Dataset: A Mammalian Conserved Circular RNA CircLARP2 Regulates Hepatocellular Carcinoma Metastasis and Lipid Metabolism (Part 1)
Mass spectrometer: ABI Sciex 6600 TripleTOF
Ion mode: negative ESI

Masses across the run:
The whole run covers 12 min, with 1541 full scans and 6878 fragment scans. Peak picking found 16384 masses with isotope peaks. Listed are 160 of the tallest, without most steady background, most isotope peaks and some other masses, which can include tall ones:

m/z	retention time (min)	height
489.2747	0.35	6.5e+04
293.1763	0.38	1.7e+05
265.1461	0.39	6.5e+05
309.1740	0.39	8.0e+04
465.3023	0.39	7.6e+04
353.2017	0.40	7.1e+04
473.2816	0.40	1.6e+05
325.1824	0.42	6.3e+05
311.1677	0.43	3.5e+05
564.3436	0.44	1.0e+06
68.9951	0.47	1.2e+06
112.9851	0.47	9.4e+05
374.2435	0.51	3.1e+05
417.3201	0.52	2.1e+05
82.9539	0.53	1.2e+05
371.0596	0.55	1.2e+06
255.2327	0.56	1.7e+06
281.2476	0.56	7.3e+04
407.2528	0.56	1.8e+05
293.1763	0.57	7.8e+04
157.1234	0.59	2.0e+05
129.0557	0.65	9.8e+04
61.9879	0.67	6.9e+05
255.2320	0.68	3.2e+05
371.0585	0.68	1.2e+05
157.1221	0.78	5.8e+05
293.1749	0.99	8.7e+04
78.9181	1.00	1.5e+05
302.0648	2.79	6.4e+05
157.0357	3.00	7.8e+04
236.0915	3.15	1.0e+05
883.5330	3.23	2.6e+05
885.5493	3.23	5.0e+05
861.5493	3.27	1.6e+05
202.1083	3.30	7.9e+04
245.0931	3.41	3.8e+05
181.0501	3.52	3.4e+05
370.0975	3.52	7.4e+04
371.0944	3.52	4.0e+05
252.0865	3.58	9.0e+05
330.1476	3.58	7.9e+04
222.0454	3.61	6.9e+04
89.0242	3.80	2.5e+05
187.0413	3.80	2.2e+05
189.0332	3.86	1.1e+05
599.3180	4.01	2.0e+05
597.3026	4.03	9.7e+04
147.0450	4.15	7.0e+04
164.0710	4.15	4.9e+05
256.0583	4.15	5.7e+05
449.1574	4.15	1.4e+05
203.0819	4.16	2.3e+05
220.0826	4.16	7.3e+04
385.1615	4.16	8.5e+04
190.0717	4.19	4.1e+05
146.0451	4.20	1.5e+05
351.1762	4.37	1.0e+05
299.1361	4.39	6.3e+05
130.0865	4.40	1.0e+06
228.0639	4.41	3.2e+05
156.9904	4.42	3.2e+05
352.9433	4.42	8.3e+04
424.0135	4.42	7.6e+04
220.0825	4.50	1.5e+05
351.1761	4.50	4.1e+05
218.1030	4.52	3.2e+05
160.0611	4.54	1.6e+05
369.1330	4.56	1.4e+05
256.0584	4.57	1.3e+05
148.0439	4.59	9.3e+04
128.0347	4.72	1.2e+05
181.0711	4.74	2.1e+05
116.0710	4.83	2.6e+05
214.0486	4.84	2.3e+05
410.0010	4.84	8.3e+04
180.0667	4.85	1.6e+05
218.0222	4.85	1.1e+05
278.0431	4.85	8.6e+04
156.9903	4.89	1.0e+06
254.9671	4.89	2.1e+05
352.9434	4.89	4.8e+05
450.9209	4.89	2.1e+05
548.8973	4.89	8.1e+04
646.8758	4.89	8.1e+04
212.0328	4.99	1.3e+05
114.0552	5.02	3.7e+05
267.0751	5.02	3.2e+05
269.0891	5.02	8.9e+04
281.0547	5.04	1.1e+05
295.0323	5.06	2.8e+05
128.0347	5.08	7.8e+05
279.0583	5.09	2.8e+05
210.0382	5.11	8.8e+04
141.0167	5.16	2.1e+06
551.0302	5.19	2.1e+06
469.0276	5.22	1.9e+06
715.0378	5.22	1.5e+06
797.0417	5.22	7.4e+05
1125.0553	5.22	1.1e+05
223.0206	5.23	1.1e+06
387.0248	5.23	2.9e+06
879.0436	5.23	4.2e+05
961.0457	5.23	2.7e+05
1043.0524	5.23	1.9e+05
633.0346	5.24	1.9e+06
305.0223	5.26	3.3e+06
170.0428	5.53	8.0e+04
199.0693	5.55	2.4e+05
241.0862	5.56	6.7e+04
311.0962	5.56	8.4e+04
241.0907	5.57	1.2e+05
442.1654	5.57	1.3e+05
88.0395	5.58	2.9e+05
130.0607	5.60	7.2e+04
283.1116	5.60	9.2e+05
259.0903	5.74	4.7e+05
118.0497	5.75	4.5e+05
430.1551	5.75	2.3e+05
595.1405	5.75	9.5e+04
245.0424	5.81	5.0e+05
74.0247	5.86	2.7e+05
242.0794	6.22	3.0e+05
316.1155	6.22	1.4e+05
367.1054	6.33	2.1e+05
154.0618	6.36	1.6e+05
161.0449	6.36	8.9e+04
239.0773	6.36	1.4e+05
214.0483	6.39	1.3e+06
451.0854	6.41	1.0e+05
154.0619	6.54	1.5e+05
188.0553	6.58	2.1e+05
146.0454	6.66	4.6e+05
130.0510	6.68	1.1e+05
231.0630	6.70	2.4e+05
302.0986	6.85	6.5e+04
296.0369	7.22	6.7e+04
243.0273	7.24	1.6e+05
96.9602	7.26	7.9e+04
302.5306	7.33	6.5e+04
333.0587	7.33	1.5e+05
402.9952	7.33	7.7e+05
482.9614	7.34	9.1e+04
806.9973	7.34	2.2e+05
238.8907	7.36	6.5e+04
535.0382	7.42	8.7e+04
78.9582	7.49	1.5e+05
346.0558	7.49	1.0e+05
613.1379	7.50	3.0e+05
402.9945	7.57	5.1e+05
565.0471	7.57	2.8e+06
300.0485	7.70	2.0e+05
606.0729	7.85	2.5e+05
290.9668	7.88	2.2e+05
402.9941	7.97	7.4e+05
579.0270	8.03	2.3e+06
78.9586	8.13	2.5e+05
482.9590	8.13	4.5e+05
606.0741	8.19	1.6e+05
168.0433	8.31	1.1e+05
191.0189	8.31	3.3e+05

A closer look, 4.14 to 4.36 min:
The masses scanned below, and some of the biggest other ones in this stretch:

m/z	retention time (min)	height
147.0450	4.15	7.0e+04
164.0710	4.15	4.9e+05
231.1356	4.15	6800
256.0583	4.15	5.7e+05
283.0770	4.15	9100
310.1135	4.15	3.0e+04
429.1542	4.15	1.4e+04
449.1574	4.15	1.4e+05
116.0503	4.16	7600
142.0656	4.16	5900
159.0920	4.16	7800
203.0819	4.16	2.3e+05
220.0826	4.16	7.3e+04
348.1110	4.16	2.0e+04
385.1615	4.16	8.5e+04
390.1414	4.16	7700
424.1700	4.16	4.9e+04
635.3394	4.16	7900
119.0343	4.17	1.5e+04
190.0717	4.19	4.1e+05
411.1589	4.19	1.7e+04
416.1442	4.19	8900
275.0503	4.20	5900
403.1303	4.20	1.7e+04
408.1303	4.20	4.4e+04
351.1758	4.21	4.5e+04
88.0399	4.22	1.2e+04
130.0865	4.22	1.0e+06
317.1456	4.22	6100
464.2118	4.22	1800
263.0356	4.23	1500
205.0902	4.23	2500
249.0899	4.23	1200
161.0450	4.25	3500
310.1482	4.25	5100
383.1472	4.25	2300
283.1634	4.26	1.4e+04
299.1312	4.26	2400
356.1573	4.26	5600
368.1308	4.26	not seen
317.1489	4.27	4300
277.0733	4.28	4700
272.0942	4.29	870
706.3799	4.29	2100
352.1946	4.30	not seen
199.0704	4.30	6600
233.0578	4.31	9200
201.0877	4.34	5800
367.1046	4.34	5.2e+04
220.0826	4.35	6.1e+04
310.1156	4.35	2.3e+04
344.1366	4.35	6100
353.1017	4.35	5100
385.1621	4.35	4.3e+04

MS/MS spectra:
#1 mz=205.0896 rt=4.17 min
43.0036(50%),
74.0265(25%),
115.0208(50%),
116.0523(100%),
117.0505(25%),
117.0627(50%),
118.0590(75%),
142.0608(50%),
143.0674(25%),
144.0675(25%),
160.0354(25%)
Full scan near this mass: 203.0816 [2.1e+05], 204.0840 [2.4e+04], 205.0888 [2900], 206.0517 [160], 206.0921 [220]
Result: Best ion formula, uncertain: C11H11N2O2-. The selected precursor is its M+2 isotope peak.

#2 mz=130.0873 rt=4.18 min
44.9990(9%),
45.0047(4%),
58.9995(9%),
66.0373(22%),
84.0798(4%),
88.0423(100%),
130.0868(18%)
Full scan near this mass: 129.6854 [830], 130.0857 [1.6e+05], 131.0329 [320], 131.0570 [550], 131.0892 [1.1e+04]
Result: The ion is C6H12NO2-. This scan alone may not settle the call. Much of the strong signal is not assigned to this ion.

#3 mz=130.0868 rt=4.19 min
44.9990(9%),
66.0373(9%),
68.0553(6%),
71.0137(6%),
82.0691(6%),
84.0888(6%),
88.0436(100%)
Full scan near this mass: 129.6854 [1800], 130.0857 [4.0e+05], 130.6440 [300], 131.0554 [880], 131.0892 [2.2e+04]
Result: The ion is C6H12NO2-. This scan alone may not settle the call. Much of the strong signal is not assigned to this ion.

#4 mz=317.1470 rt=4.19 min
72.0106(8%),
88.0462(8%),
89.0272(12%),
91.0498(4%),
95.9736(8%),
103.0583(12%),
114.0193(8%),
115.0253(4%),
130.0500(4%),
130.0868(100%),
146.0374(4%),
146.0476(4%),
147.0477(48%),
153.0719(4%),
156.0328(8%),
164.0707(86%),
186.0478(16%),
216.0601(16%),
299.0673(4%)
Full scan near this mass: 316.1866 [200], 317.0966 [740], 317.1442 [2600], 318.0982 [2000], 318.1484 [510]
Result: Fragments with one fitting formula: 114.0193 C4H4NO3-, 72.0106 C2H2NO2-.

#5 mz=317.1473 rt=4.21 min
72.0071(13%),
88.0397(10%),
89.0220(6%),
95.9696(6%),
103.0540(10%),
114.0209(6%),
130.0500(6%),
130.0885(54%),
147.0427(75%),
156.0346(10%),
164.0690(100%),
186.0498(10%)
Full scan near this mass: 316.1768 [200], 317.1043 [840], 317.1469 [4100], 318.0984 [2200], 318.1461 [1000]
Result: Fragments with one fitting formula: 130.0885 C6H12NO2-, 114.0209 C4H4NO3-, 88.0397 C3H6NO2-.

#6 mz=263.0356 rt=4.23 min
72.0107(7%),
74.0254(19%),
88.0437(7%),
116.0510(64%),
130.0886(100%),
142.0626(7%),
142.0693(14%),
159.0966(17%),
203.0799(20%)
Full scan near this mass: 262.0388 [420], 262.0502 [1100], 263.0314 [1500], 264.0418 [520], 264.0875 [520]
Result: Candidate ion formulas, none certain: C10H13Cl2N2O2- 0.27. Fragments with one fitting formula: 116.0510 C8H6N-, 74.0254 C2H4NO2-, 72.0107 C2H2NO2-. Commonly read as 74.0254 (glycinate), though other structures fit.

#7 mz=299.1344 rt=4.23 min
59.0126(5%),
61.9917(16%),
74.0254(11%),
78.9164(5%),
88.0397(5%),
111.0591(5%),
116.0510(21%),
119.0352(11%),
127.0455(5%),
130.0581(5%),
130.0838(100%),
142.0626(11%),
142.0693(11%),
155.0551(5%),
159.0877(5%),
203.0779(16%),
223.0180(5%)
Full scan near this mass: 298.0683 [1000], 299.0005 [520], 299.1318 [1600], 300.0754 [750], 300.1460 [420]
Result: Fragments with one fitting formula: 116.0510 C8H6N-, 88.0397 C3H6NO2-, 74.0254 C2H4NO2-, 59.0126 C2H3O2-.

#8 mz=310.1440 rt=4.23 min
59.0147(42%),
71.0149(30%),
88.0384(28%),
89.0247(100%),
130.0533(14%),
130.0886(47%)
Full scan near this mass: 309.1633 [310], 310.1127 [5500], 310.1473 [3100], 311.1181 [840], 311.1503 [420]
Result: Fragments with one fitting formula: 130.0886 C6H12NO2-, 71.0149 C3H3O2-, 59.0147 C2H3O2-.

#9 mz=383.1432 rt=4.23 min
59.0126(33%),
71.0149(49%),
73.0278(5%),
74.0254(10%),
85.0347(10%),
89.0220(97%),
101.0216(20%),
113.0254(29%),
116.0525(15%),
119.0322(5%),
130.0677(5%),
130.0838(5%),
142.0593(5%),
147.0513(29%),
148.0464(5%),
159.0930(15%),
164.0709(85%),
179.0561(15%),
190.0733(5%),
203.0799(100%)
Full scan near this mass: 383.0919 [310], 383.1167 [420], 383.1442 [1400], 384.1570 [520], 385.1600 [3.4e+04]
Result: Neutral losses: C6H12O6 to 203.0799. Fragments with one fitting formula: 113.0254 C5H5O3-, 74.0254 C2H4NO2-, 71.0149 C3H3O2-, 59.0126 C2H3O2-. Commonly read as 113.0254 (hexuronic acid or hexose fragment), though other structures fit.

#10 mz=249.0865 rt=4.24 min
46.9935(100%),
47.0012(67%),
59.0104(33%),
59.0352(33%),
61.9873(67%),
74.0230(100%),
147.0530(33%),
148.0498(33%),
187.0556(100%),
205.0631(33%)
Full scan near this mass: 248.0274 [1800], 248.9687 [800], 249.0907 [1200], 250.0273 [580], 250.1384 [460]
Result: The ion is C12H13N2O4-. Another ion of the same compound would help confirm this.

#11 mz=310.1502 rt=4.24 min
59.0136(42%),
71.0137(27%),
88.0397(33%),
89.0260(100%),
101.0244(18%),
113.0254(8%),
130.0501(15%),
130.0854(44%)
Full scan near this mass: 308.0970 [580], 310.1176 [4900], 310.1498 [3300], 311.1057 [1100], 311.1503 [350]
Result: Best ion formula, uncertain: C12H24NO8-. Confidence 0.83. The spectrum may be mixed.
Peak assignments: m/z 59.0136 C2H3O2-; m/z 71.0137 C3H3O2-; m/z 88.0397 C3H6NO2-; m/z 101.0244 C4H5O3-; m/z 113.0254 C5H5O3-; m/z 130.0501 C5H8NO3- (C7H16O5 lost)

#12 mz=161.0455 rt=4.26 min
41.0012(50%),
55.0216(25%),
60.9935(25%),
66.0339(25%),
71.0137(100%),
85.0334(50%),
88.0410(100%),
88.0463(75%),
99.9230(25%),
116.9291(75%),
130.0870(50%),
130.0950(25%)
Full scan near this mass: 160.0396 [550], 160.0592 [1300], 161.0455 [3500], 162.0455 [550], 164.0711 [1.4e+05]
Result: Ion C6H9O5-, likely [M-H]- of C6H10O5; structure open. Much of the strong signal is not assigned to this ion.

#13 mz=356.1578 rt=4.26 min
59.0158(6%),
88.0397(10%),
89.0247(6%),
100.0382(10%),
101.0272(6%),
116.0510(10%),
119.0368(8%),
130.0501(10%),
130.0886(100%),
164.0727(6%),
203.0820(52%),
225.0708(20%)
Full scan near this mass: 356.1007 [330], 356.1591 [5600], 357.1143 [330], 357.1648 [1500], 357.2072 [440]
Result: Best ion formula, uncertain: C13H26NO10-. Another ion of the same compound would help confirm this. Confidence 0.80.
Peak assignments: m/z 88.0397 C3H6NO2-; m/z 89.0247 C3H5O3-; m/z 116.0510 C8H6N-; m/z 130.0501 C5H8NO3-; m/z 130.0886 C6H12NO2-; m/z 164.0727 C9H10NO2-

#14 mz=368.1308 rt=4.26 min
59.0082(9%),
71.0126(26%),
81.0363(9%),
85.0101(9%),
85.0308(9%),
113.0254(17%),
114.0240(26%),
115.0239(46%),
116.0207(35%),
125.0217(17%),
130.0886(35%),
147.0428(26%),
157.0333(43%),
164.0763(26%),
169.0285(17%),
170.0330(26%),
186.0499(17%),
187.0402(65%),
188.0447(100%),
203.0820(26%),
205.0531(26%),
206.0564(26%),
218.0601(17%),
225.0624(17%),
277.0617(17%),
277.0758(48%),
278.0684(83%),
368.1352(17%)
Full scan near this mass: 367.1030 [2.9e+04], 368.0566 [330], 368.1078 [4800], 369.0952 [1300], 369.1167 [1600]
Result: Fragments with one fitting formula: 130.0886 C6H12NO2-, 113.0254 C5H5O3-, 85.0308 C4H5O2-, 71.0126 C3H3O2-. Commonly read as 113.0254 (hexuronic acid or hexose fragment), though other structures fit.

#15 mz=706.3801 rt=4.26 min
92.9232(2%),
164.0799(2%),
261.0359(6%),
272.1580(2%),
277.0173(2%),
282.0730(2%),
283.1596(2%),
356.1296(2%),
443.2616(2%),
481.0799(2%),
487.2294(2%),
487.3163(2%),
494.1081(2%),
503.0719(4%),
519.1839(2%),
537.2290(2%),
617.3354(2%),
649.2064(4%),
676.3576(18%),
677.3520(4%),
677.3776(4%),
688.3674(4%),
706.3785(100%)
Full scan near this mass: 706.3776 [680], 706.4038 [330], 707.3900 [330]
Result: Candidate ion formulas, none certain: C44H52NO7- 0.22. Neutral losses: H2O to 688.3674.

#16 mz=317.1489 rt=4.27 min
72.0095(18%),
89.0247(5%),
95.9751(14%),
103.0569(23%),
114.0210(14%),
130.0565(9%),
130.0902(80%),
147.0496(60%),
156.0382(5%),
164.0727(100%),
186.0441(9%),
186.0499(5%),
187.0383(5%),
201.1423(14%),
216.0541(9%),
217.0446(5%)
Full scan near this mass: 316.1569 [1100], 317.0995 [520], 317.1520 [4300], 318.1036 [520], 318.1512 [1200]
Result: Fragments with one fitting formula: 114.0210 C4H4NO3-, 72.0095 C2H2NO2-.

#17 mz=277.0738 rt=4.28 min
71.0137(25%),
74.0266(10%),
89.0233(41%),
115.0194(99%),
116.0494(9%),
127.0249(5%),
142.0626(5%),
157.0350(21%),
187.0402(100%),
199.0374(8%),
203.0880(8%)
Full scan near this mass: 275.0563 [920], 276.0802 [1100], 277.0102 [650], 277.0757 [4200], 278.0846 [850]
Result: Candidate ion formulas, none certain: C15H9N4O2- 0.26. Neutral losses: C6H10O5 to 115.0194. Fragments with one fitting formula: 89.0233 C3H5O3-, 71.0137 C3H3O2-. Commonly read as 89.0233 (lactate), though other structures fit.

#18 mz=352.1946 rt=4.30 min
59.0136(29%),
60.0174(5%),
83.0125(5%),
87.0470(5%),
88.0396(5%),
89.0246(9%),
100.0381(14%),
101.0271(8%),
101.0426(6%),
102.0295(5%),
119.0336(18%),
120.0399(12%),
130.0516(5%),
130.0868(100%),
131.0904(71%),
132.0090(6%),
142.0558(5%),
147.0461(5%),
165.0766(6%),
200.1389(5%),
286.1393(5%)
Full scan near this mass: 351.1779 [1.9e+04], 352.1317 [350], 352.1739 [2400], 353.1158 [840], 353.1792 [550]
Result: Fragments with one fitting formula: 89.0246 C3H5O3-, 59.0136 C2H3O2-.

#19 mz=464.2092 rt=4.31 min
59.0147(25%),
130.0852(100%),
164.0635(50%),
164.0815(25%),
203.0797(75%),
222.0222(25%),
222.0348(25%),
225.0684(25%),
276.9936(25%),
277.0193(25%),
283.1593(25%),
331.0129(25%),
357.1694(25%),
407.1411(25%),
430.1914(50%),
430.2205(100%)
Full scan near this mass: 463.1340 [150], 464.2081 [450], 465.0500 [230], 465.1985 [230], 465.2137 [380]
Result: Neutral losses: H2S to 430.2205. Fragments with one fitting formula: 59.0147 C2H3O2-.

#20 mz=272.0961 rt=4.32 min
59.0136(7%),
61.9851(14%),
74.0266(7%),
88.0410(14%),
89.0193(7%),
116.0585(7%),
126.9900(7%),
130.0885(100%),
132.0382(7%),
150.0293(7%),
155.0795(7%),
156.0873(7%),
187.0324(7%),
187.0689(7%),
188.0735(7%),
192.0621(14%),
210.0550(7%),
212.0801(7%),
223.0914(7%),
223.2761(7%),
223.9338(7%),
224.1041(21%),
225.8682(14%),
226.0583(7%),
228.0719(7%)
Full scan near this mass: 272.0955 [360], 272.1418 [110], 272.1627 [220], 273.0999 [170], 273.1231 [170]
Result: Fragments with one fitting formula: 130.0885 C6H12NO2-, 88.0410 C3H6NO2-, 59.0136 C2H3O2-.

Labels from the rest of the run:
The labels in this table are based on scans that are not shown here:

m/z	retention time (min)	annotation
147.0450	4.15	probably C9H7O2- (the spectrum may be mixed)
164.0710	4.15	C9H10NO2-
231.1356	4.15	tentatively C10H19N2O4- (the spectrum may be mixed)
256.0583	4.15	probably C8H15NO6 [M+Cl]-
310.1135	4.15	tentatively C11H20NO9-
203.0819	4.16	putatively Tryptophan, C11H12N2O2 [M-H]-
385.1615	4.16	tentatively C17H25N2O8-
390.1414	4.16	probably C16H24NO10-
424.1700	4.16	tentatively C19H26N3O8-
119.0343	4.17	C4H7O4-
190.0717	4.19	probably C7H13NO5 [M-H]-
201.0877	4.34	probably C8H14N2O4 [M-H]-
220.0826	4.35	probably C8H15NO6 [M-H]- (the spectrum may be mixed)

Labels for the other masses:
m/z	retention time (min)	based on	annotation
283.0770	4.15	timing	probably [M+NO3]- of the molecule that gives 256.0583 (C8H15NO6)
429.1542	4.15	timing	probably [2M+Na-2H]- of the molecule that gives 203.0819 (putatively Tryptophan)
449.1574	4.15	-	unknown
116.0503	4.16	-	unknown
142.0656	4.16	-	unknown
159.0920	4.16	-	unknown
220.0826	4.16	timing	probably [M-H]- of the molecule that gives 256.0583 (C8H15NO6)
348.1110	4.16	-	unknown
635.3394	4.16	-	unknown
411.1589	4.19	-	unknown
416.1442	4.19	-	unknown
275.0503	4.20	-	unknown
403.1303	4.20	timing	probably [2M+Na-2H]- of the molecule that gives 190.0717 (C7H13NO5)
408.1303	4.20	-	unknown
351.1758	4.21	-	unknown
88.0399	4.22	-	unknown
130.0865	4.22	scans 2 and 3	probably C6H12NO2- (the spectrum may be mixed)
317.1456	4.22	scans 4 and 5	unknown
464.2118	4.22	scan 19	unknown
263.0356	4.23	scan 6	unknown
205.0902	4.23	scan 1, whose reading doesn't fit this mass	unknown
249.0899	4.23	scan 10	probably C12H13N2O4-
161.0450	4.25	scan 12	probably C6H10O5 [M-H]- (the spectrum may be mixed)
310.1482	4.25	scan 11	tentatively C12H24NO8- (the spectrum may be mixed)
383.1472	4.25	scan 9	unknown
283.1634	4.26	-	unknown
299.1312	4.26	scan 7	unknown
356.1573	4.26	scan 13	tentatively C13H26NO10-
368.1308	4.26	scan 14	unknown
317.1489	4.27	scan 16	unknown
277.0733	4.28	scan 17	unknown
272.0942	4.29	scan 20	unknown
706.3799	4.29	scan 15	unknown
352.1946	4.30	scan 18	unknown
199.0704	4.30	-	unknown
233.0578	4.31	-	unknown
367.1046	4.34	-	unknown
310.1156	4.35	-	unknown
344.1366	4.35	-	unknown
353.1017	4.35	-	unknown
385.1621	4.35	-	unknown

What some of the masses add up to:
- At 4.15 min, 3 masses probably come from one molecule, C8H15NO6: 256.0583 [M+Cl]-, 220.0826 [M-H]- and 283.0770 [M+NO3]-.
- At 4.16 min, 2 masses probably come from one molecule, putatively Tryptophan (C11H12N2O2): 203.0819 [M-H]- and 429.1542 [2M+Na-2H]-.
- At 4.19 min, 2 masses probably come from one molecule, C7H13NO5: 190.0717 [M-H]- and 403.1303 [2M+Na-2H]-.